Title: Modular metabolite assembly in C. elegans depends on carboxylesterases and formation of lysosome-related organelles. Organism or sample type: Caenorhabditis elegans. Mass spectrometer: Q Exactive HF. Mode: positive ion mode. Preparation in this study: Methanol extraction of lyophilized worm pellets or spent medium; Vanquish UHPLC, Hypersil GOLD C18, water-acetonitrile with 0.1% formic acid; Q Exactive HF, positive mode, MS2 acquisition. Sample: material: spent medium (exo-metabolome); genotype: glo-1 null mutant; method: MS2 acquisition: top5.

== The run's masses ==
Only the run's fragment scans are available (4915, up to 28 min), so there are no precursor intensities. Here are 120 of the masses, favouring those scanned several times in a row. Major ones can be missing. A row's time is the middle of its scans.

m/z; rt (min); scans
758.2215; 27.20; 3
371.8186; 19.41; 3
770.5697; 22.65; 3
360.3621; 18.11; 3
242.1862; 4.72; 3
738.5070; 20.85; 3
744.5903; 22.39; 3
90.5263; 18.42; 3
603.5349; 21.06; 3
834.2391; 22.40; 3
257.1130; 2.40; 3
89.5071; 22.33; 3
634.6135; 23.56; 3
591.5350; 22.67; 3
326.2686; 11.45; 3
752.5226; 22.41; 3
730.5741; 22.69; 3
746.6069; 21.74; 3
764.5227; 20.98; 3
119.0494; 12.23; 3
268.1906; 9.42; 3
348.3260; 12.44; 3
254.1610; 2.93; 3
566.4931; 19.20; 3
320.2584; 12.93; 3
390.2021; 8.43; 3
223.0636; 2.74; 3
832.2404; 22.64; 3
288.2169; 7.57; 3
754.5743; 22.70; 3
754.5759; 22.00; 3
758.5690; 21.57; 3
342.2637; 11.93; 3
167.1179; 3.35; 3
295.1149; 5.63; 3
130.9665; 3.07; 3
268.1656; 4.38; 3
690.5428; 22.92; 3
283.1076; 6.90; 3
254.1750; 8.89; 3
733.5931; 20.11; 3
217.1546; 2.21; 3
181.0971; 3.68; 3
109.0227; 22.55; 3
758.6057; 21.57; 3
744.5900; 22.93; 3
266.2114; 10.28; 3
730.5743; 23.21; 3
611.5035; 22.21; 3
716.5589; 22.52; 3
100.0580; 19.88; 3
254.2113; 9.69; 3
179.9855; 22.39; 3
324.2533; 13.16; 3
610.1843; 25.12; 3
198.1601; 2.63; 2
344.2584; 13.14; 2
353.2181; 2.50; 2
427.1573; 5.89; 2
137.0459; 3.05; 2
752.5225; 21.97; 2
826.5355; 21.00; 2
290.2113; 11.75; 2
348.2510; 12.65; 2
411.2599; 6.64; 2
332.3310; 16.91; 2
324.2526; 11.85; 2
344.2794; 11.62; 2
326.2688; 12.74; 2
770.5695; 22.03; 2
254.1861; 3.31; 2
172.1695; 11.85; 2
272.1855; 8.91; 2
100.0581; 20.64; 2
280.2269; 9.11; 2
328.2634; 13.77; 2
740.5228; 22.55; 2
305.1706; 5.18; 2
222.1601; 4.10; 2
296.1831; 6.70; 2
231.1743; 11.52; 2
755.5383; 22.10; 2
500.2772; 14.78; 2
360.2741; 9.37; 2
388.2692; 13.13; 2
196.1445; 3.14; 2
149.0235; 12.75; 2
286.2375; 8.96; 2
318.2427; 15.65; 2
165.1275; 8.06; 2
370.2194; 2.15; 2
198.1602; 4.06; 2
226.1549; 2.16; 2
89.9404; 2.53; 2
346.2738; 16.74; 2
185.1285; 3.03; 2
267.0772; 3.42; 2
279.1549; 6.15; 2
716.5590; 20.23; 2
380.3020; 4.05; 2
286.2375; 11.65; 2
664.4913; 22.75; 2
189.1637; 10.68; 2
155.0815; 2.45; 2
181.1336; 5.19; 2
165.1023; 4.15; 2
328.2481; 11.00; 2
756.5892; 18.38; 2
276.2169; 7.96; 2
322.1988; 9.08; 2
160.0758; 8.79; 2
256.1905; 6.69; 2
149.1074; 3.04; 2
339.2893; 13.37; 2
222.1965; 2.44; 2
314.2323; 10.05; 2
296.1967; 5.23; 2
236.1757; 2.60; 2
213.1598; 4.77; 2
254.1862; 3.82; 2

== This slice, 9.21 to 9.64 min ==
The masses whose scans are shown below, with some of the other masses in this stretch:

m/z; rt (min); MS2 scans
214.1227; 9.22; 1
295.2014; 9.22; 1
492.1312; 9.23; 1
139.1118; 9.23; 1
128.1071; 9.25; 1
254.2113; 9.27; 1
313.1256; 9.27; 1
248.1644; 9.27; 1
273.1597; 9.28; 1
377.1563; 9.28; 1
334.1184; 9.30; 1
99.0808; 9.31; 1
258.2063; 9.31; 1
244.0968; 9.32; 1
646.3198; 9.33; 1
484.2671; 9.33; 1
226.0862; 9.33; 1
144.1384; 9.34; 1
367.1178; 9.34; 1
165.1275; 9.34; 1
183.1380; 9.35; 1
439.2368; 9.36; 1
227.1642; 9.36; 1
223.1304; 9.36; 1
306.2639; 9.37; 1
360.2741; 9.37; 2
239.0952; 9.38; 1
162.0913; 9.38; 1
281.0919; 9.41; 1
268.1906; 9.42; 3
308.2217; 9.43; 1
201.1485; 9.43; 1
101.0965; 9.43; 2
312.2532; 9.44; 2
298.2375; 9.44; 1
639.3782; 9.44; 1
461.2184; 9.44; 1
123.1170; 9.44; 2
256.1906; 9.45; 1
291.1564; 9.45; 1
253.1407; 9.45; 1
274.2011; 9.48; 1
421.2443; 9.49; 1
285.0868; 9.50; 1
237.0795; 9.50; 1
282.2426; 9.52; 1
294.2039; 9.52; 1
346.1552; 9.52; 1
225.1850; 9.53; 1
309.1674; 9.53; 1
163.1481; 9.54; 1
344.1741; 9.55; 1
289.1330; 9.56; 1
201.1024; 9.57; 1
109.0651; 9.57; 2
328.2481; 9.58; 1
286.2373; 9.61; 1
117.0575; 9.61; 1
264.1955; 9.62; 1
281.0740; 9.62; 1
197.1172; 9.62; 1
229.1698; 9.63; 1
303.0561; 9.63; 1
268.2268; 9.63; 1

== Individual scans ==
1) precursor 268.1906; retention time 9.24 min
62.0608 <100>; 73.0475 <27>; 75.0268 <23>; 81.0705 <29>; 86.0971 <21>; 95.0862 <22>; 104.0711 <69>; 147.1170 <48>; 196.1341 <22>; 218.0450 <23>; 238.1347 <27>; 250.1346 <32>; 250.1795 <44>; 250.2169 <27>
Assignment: Ion formula C15H26NO3+; adduct and structure open.
Fragment ions: 196.1341 = C11H18NO2+ loss of C4H8O; 147.1170 = C11H15+; 104.0711 = C4H10NO2+; 95.0862 = C7H11+; 86.0971 = C5H12N+; 81.0705 = C6H9+; 62.0608 = C2H8NO+

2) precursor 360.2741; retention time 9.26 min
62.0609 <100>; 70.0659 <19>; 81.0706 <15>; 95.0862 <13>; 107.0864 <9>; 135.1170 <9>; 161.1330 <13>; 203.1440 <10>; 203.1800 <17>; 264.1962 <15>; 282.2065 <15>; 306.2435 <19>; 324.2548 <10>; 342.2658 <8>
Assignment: Ion C19H38NO5+, likely [M+H]+ of C19H37NO5; structure open.
Fragment ions: 342.2658 = C19H36NO4+ loss of H2O; 324.2548 = C19H34NO3+ loss of 2 H2O; 306.2435 = C19H32NO2+ loss of 3 H2O; 264.1962 = C16H26NO2+; 161.1330 = C12H17+; 135.1170 = C10H15+; 107.0864 = C8H11+; 95.0862 = C7H11+; 81.0706 = C6H9+; 70.0659 = C4H8N+; 62.0609 = C2H8NO+

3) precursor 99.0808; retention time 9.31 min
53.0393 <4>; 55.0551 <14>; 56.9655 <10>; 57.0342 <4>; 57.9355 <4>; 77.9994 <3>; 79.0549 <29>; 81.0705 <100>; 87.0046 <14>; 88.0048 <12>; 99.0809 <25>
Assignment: Ion C6H11O+, likely [M+H]+ of C6H10O; structure open.
Candidates for C6H10O [M+H]+, with the chance of each: Cyclohexanone, O=C1CCCCC1, p=0.10; none of these, p=0.90
Fragment ions: 99.0809 = precursor; 81.0705 = C6H9+ loss of H2O; 57.0342 = C3H5O+ loss of C3H6; 55.0551 = C4H7+ loss of C2H4O

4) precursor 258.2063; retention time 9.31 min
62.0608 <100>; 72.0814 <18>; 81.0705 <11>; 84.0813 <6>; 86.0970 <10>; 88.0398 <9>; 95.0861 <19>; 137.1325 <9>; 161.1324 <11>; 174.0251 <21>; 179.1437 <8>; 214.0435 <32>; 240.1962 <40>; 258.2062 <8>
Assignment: A weak lead: NAE 12:1;O, C14H27NO3, [M+H]+.
Fragment ions: 258.2062 = precursor; 240.1962 = C14H26NO2+ loss of H2O; 179.1437 = C12H19O+; 161.1324 = C12H17+; 137.1325 = C10H17+; 95.0861 = C7H11+; 88.0398 = C3H6NO2+; 86.0970 = C5H12N+; 84.0813 = C5H10N+; 81.0705 = C6H9+; 72.0814 = C4H10N+; 62.0608 = C2H8NO+

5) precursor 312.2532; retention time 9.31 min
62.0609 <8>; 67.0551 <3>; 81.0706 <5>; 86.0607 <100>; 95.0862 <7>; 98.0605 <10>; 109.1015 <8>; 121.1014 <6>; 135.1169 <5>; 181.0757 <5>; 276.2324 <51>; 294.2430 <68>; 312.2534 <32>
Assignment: Ion formula C18H34NO3+; adduct and structure open.
Fragment ions: 312.2534 = precursor; 276.2324 = C18H30NO+ loss of 2 H2O; 135.1169 = C10H15+; 121.1014 = C9H13+; 109.1015 = C8H13+; 98.0605 = C5H8NO+; 95.0862 = C7H11+; 86.0607 = C4H8NO+; 81.0706 = C6H9+; 62.0609 = C2H8NO+

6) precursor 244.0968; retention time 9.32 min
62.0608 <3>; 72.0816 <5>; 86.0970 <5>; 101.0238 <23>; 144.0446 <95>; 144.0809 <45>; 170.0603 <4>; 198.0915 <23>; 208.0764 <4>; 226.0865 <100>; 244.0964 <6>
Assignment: Tentatively 4-(naphthalen-2-ylamino)-4-oxobutanoic acid, O=C(O)CCC(=O)Nc1ccc2ccccc2c1 (C14H13NO3, [M+H]+). Likely class: Naphthalenes.
Candidates for C14H13NO3 [M+H]+, with the chance of each: 4-(naphthalen-2-ylamino)-4-oxobutanoic acid, O=C(O)CCC(=O)Nc1ccc2ccccc2c1, p=0.59; 4-(naphthalen-1-ylamino)-4-oxobutanoic acid, O=C(O)CCC(=O)Nc1cccc2ccccc12, p=0.15; none of these, p=0.26
Fragment ions: 244.0964 = precursor; 226.0865 = C14H12NO2+ loss of H2O; 208.0764 = C14H10NO+ loss of 2 H2O; 198.0915 = C13H12NO+ loss of CH2O2; 170.0603 = C11H8NO+ loss of C3H6O2; 144.0809 = C10H10N+; 144.0446 = C9H6NO+; 101.0238 = C4H5O3+

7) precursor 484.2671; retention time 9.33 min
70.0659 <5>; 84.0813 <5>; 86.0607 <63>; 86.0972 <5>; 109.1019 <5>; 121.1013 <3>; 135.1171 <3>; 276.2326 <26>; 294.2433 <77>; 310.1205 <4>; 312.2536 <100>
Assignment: Fragments with one fitting formula: 86.0972 C5H12N+, 86.0607 C4H8NO+, 70.0659 C4H8N+.

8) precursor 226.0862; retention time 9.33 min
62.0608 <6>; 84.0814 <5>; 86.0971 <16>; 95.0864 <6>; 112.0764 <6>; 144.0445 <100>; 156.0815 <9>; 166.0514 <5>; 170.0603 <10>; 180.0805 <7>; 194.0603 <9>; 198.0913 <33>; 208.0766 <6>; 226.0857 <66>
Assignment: Appears at about the same time as scan 6, and together they fit one molecule, C14H13NO3, as [M+H]+ there and [M+H-H2O]+ here. From this scan alone: Losses from the precursor: CO to 198.0913. Fragments with one fitting formula: 156.0815 C11H10N+, 144.0445 C9H6NO+, 112.0764 C6H10NO+, 95.0864 C7H11+, 86.0971 C5H12N+, 84.0814 C5H10N+, 62.0608 C2H8NO+. Possible markers: 86.0971 (leucine or isoleucine immonium).

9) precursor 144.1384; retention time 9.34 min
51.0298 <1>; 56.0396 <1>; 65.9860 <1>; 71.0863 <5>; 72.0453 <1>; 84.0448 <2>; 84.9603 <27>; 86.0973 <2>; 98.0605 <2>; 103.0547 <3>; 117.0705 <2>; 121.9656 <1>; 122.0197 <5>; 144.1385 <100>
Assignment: Ion formula probably C8H18NO+.

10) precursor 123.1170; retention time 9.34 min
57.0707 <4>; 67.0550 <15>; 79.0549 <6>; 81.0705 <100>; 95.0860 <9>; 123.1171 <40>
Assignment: Ion formula C9H15+; adduct and structure open.
Fragment ions: 123.1171 = precursor; 95.0860 = C7H11+ loss of C2H4; 81.0705 = C6H9+ loss of C3H6; 79.0549 = C6H7+ loss of C3H8; 67.0550 = C5H7+ loss of C4H8; 57.0707 = C4H9+ loss of C5H6

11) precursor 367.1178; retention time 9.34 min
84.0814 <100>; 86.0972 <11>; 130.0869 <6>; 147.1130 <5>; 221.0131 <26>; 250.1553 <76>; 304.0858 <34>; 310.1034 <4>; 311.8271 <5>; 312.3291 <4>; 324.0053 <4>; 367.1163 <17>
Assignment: Fragments with one fitting formula: 130.0869 C6H12NO2+, 86.0972 C5H12N+, 84.0814 C5H10N+. Possible markers: 84.0814 (lysine or pipecolate immonium).

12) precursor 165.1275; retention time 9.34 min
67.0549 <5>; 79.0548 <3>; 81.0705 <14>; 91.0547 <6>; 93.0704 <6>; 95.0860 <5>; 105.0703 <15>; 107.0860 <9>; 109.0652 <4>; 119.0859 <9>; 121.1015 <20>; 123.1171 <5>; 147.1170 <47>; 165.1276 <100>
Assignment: Ion formula C11H17O+; adduct and structure open. Likely class: Organooxygen compounds.
Fragment ions: 165.1276 = precursor; 147.1170 = C11H15+ loss of H2O; 123.1171 = C9H15+ loss of C2H2O; 121.1015 = C9H13+ loss of C2H4O; 119.0859 = C9H11+ loss of C2H6O; 109.0652 = C7H9O+ loss of C4H8; 107.0860 = C8H11+ loss of C3H6O; 105.0703 = C8H9+ loss of C3H8O; 95.0860 = C7H11+ loss of C4H6O; 93.0704 = C7H9+ loss of C4H8O; 91.0547 = C7H7+ loss of C4H10O; 81.0705 = C6H9+ loss of C5H8O; 79.0548 = C6H7+ loss of C5H10O; 67.0549 = C5H7+ loss of C6H10O

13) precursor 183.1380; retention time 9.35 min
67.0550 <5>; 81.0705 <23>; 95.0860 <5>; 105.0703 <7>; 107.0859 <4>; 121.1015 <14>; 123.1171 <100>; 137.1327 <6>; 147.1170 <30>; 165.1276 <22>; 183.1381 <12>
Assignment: Ion C11H19O2+, likely [M+H]+ of C11H18O2; structure open.
Candidates for C11H18O2 [M+H]+, with the chance of each: CC1(C)CCCC2(C)OC(=O)CC12, p=0.09; 6-(3-hexenyl)tetrahydro-2H-pyran-2-one, CCC=CCCC1CCCC(=O)O1, p=0.07; none of these, p=0.84
Fragment ions: 183.1381 = precursor; 165.1276 = C11H17O+ loss of H2O; 147.1170 = C11H15+ loss of 2 H2O; 137.1327 = C10H17+ loss of CH2O2; 123.1171 = C9H15+ loss of C2H4O2; 121.1015 = C9H13+ loss of C2H6O2; 107.0859 = C8H11+ loss of C3H8O2; 105.0703 = C8H9+; 95.0860 = C7H11+ loss of C4H8O2; 81.0705 = C6H9+; 67.0550 = C5H7+

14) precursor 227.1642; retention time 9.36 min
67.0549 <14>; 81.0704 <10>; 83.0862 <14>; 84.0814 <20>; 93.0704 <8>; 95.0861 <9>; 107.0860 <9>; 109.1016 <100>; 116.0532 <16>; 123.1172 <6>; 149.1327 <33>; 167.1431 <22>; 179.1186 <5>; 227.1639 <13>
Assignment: Losses from the precursor: C2H4O2 to 167.1431. Fragments with one fitting formula: 149.1327 C11H17+, 123.1172 C9H15+, 109.1016 C8H13+, 107.0860 C8H11+, 95.0861 C7H11+, 93.0704 C7H9+, 83.0862 C6H11+, 81.0704 C6H9+, 67.0549 C5H7+.

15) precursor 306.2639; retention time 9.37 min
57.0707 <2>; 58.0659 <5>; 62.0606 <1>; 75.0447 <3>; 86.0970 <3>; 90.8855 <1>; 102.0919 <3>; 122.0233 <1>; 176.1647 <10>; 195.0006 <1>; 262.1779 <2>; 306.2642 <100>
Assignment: Ion formula probably C16H36NO4+.
Fragment ions: 306.2642 = precursor; 176.1647 = C9H22NO2+; 102.0919 = C5H12NO+; 86.0970 = C5H12N+; 75.0447 = C3H7O2+; 62.0606 = C2H8NO+; 58.0659 = C3H8N+; 57.0707 = C4H9+

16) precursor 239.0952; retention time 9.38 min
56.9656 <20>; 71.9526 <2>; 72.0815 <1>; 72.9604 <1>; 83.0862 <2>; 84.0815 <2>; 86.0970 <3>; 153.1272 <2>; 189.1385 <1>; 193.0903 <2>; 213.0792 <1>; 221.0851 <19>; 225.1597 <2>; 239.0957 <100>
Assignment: Losses from the precursor: H2O to 221.0851. Fragments with one fitting formula: 86.0970 C5H12N+, 84.0815 C5H10N+, 83.0862 C6H11+, 72.0815 C4H10N+. Possible markers: 86.0970 (leucine or isoleucine immonium).

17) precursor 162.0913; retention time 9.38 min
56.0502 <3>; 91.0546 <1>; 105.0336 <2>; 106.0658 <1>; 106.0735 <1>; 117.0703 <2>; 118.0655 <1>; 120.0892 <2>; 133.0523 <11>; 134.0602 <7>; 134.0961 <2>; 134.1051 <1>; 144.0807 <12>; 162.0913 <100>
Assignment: Ion C10H12NO+, likely [M+H]+ of C10H11NO; structure open.
Fragment ions: 162.0913 = precursor; 144.0807 = C10H10N+ loss of H2O; 134.0961 = C9H12N+ loss of CO; 134.0602 = C8H8NO+ loss of C2H4; 133.0523 = C8H7NO+•; 118.0655 = C8H8N+ loss of C2H4O; 117.0703 = C9H9+ loss of CH3NO; 106.0658 = C7H8N+ loss of C3H4O; 105.0336 = C7H5O+ loss of C3H7N; 91.0546 = C7H7+ loss of C3H5NO; 56.0502 = C3H6N+

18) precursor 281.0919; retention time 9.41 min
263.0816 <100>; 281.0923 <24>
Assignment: Ion formula probably C16H13N2O3+.

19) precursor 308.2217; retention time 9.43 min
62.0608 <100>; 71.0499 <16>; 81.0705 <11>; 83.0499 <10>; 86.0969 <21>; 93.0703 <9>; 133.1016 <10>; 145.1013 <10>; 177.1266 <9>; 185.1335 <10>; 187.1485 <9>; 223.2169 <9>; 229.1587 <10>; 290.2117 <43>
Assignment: Ion formula C18H30NO3+; adduct and structure open.
Fragment ions: 290.2117 = C18H28NO2+ loss of H2O; 229.1587 = C16H21O+; 187.1485 = C14H19+; 145.1013 = C11H13+; 133.1016 = C10H13+; 93.0703 = C7H9+; 86.0969 = C5H12N+; 83.0499 = C5H7O+; 81.0705 = C6H9+; 71.0499 = C4H7O+; 62.0608 = C2H8NO+

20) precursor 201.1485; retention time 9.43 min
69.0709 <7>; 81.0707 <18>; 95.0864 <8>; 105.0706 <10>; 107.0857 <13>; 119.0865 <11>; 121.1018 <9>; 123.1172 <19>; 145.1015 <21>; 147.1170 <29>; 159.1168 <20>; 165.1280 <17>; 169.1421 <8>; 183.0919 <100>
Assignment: Ion formula C11H21O3+; adduct and structure open.

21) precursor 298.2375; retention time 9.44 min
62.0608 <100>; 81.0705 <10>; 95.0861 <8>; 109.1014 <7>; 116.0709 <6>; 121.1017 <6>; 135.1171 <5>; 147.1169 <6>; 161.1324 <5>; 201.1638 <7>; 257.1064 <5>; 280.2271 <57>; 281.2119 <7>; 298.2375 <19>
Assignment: A weak lead: NAE 15:2;O, C17H31NO3, [M+H]+.
Fragment ions: 298.2375 = precursor; 281.2119 = C17H29O3+ loss of NH3; 201.1638 = C15H21+; 161.1324 = C12H17+; 147.1169 = C11H15+; 135.1171 = C10H15+; 121.1017 = C9H13+; 116.0709 = C5H10NO2+; 109.1014 = C8H13+; 95.0861 = C7H11+; 81.0705 = C6H9+; 62.0608 = C2H8NO+

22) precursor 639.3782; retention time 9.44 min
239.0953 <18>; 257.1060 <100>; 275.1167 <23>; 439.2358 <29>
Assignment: Formula candidates: C32H55N4O7S+, score 0.09.

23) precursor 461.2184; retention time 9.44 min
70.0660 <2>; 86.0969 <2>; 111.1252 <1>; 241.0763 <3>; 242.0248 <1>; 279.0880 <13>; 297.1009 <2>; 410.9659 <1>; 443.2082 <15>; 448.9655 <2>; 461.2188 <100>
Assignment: Ion formula probably C26H29N4O4+.
Fragment ions: 461.2188 = precursor; 297.1009 = C17H15NO4+•; 279.0880 = C15H11N4O2+; 241.0763 = C17H9N2+; 86.0969 = C5H12N+; 70.0660 = C4H8N+

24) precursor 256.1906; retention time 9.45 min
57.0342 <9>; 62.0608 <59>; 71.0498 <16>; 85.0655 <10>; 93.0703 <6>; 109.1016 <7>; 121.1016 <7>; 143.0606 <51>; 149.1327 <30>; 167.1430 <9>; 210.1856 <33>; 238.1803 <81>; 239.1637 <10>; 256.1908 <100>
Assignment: Ion formula C14H26NO3+; adduct and structure open.
Fragment ions: 256.1908 = precursor; 238.1803 = C14H24NO2+ loss of H2O; 210.1856 = C13H24NO+ loss of CH2O2; 167.1430 = C11H19O+ loss of C3H7NO2; 149.1327 = C11H17+; 121.1016 = C9H13+; 109.1016 = C8H13+; 93.0703 = C7H9+; 85.0655 = C5H9O+; 71.0498 = C4H7O+; 62.0608 = C2H8NO+; 57.0342 = C3H5O+

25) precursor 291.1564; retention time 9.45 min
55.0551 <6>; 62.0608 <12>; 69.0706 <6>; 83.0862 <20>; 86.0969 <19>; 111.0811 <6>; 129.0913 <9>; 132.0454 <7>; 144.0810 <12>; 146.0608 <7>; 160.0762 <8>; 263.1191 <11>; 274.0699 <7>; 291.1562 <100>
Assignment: Fragments with one fitting formula: 144.0810 C10H10N+, 129.0913 C7H13O2+, 111.0811 C7H11O+, 86.0969 C5H12N+, 83.0862 C6H11+, 69.0706 C5H9+, 62.0608 C2H8NO+. Possible markers: 86.0969 (leucine or isoleucine immonium).

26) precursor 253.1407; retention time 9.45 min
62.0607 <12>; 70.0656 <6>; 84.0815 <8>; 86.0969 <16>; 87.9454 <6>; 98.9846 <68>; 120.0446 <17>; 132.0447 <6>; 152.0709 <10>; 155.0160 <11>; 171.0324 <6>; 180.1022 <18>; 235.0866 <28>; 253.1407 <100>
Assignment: Fragments with one fitting formula: 86.0969 C5H12N+, 84.0815 C5H10N+, 70.0656 C4H8N+, 62.0607 C2H8NO+. Possible markers: 86.0969 (leucine or isoleucine immonium).

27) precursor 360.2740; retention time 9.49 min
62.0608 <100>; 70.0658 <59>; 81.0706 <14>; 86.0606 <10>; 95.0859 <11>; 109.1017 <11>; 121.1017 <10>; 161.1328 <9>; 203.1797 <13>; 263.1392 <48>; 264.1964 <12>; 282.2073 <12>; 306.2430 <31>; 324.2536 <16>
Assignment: Ion C19H38NO5+, likely [M+H]+ of C19H37NO5; structure open.
Fragment ions: 282.2073 = C16H28NO3+; 264.1964 = C16H26NO2+; 161.1328 = C12H17+; 121.1017 = C9H13+; 109.1017 = C8H13+; 95.0859 = C7H11+; 86.0606 = C4H8NO+; 81.0706 = C6H9+; 70.0658 = C4H8N+; 62.0608 = C2H8NO+

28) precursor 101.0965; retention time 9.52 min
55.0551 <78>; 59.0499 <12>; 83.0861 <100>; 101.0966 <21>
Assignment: Ion C6H13O+, likely [M+H]+ of C6H12O; structure open.
Fragment ions: 101.0966 = precursor; 83.0861 = C6H11+ loss of H2O; 59.0499 = C3H7O+ loss of C3H6; 55.0551 = C4H7+ loss of C2H6O

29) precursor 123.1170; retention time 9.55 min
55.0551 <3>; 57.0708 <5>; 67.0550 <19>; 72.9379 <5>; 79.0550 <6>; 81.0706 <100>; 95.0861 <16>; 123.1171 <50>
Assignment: Ion formula C9H15+; adduct and structure open.
Fragment ions: 123.1171 = precursor; 95.0861 = C7H11+ loss of C2H4; 81.0706 = C6H9+ loss of C3H6; 79.0550 = C6H7+ loss of C3H8; 67.0550 = C5H7+ loss of C4H8; 57.0708 = C4H9+ loss of C5H6

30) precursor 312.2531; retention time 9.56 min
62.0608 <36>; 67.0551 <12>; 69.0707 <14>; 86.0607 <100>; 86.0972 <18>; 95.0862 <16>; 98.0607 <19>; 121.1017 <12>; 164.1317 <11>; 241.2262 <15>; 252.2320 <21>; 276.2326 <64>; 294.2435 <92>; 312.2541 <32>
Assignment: Ion formula C18H34NO3+; adduct and structure open.
Fragment ions: 312.2541 = precursor; 294.2435 = C18H32NO2+ loss of H2O; 276.2326 = C18H30NO+ loss of 2 H2O; 121.1017 = C9H13+; 98.0607 = C5H8NO+; 95.0862 = C7H11+; 86.0972 = C5H12N+; 86.0607 = C4H8NO+; 69.0707 = C5H9+; 67.0551 = C5H7+; 62.0608 = C2H8NO+

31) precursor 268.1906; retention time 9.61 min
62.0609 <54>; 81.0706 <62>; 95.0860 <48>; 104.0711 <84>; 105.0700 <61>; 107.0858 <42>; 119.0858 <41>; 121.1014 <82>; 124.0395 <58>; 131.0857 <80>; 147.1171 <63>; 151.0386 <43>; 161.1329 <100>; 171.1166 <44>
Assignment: Ion formula C15H26NO3+; adduct and structure open.
Fragment ions: 171.1166 = C13H15+; 161.1329 = C12H17+; 147.1171 = C11H15+; 131.0857 = C10H11+; 124.0395 = C6H6NO2+; 121.1014 = C9H13+; 119.0858 = C9H11+; 107.0858 = C8H11+; 105.0700 = C8H9+; 104.0711 = C4H10NO2+; 95.0860 = C7H11+; 81.0706 = C6H9+; 62.0609 = C2H8NO+

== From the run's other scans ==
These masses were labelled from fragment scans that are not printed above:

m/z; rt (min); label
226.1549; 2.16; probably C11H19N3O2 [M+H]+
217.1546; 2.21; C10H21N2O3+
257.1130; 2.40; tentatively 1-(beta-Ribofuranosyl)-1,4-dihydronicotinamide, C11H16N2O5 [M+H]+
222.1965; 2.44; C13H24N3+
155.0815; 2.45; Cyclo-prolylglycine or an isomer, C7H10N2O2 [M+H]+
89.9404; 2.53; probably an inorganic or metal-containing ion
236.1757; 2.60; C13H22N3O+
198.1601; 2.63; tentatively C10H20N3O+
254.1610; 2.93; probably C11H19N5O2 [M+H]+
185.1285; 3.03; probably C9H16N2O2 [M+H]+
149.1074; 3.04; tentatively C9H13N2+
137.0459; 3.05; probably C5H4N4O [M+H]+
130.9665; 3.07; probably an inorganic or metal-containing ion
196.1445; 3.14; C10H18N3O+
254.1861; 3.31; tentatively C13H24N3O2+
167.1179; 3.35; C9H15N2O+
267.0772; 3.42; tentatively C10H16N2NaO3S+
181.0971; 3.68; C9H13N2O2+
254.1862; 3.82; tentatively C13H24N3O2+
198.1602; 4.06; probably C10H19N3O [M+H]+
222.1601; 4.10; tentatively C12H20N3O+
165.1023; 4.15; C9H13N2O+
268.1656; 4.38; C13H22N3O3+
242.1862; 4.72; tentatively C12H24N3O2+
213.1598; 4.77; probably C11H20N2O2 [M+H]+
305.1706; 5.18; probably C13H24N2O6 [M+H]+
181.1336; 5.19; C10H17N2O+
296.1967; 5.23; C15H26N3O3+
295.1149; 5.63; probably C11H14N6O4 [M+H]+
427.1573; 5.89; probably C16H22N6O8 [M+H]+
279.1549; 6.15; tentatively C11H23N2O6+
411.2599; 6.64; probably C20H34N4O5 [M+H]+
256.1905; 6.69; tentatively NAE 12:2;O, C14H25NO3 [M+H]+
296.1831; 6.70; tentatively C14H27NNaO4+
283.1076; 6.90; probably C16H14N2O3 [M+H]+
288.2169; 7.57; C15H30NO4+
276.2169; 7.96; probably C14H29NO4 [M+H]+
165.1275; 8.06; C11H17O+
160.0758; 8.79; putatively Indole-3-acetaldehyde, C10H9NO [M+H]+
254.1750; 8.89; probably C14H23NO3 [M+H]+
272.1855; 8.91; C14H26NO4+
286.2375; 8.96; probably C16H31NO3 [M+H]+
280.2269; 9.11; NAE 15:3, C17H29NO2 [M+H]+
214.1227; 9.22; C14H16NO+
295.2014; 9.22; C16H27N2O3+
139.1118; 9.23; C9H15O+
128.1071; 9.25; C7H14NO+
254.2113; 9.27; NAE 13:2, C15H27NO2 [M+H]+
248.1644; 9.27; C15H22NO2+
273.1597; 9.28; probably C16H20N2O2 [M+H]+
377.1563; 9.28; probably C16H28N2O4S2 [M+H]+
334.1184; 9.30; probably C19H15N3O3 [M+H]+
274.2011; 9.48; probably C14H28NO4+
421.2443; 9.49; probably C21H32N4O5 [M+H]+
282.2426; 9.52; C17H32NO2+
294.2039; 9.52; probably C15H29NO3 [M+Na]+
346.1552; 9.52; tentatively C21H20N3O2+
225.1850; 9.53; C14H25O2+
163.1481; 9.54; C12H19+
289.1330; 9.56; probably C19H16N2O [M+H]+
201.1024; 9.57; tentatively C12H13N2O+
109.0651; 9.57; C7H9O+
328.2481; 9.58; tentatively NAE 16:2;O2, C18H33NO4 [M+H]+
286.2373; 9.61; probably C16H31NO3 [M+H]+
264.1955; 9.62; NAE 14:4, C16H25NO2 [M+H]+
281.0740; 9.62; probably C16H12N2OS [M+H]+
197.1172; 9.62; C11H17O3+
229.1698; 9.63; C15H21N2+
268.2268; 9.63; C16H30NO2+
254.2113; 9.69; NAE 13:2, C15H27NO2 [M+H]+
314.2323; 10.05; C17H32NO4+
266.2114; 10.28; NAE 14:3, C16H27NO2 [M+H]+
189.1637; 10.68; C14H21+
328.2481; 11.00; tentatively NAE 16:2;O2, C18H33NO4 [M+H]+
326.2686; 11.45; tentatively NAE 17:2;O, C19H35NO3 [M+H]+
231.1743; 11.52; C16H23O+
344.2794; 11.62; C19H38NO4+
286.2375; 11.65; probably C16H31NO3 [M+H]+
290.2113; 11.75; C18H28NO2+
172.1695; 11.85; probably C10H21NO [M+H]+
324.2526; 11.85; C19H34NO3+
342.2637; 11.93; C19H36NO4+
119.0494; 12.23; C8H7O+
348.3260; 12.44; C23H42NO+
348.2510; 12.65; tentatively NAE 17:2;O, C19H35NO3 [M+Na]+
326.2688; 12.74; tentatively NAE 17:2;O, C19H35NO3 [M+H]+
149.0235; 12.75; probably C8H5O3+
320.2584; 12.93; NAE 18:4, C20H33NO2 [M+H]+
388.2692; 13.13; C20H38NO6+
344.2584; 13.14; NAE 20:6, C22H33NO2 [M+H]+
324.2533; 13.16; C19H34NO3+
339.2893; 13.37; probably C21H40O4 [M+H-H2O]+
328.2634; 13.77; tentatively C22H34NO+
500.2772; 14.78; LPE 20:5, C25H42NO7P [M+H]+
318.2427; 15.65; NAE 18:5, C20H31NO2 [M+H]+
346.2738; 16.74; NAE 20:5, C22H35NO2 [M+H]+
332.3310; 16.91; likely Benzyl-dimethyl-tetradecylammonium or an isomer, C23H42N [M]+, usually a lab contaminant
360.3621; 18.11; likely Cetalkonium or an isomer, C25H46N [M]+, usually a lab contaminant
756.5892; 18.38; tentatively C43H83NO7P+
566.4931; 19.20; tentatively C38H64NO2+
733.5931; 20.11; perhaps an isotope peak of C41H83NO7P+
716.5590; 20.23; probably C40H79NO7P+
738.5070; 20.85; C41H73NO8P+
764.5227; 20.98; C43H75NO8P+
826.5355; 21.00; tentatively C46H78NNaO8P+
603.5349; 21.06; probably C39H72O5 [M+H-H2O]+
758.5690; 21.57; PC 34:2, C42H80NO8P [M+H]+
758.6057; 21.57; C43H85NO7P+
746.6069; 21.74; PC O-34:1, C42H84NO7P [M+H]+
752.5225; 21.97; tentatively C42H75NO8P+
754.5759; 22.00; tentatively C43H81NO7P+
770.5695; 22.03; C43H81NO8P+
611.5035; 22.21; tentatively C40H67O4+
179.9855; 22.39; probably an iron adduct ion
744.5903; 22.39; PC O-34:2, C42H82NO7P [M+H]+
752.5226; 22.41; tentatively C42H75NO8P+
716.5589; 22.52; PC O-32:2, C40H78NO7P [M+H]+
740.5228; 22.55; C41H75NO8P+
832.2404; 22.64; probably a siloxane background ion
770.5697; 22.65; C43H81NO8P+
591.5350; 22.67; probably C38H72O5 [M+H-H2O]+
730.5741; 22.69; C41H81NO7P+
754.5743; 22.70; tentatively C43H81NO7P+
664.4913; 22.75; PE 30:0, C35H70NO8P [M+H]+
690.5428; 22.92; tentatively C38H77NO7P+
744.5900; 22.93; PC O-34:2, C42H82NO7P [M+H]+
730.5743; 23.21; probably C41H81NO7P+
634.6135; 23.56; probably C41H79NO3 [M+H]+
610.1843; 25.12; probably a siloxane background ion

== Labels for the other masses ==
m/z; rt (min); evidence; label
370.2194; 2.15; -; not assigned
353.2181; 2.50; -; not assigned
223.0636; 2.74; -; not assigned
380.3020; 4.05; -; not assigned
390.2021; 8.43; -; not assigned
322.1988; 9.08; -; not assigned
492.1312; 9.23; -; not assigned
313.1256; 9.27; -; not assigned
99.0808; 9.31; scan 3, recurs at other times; probably C6H10O [M+H]+ (perhaps background, or a peak's tail)
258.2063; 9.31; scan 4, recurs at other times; tentatively NAE 12:1;O, C14H27NO3 [M+H]+ (perhaps background, or a peak's tail)
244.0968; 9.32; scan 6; tentatively 4-(naphthalen-2-ylamino)-4-oxobutanoic acid, C14H13NO3 [M+H]+
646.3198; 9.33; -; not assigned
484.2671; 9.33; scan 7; not assigned
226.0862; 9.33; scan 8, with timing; probably [M+H-H2O]+ of the molecule that gives 244.0968 (tentatively 4-(naphthalen-2-ylamino)-4-oxobutanoic acid)
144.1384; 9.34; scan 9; tentatively C8H18NO+
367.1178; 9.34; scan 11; not assigned
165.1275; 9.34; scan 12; C11H17O+
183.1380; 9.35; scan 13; probably C11H18O2 [M+H]+
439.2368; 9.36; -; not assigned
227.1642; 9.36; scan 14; not assigned
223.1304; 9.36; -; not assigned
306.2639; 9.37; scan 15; tentatively C16H36NO4+
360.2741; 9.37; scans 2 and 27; probably C19H37NO5 [M+H]+
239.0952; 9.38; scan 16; not assigned
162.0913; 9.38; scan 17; probably C10H11NO [M+H]+
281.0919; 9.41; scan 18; tentatively C16H13N2O3+
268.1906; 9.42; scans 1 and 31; C15H26NO3+
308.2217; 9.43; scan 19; C18H30NO3+
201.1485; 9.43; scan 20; probably C11H21O3+
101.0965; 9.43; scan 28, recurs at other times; probably C6H12O [M+H]+ (perhaps background, or a peak's tail)
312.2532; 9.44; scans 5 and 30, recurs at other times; C18H34NO3+ (perhaps background, or a peak's tail)
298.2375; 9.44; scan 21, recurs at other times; tentatively NAE 15:2;O, C17H31NO3 [M+H]+ (perhaps background, or a peak's tail)
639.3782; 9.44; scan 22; not assigned
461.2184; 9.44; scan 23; tentatively C26H29N4O4+
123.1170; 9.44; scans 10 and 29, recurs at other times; C9H15+ (perhaps background, or a peak's tail)
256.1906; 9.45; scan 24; C14H26NO3+
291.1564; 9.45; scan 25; not assigned
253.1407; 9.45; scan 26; not assigned
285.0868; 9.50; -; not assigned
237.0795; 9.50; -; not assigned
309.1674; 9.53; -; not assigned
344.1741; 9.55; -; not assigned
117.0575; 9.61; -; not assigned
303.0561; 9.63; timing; probably [M+Na]+ of the molecule that gives 281.0740 (C16H12N2OS)
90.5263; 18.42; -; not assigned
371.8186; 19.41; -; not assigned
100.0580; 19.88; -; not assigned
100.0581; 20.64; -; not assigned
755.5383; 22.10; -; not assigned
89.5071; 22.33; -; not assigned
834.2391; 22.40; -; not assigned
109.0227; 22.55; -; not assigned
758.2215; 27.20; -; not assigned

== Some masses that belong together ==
- At 9.32 min, 2 masses probably come from one molecule, tentatively 4-(naphthalen-2-ylamino)-4-oxobutanoic acid (C14H13NO3): 244.0968 [M+H]+ and 226.0862 [M+H-H2O]+.
- At 9.62 min, 2 masses probably come from one molecule, C16H12N2OS: 281.0740 [M+H]+ and 303.0561 [M+Na]+.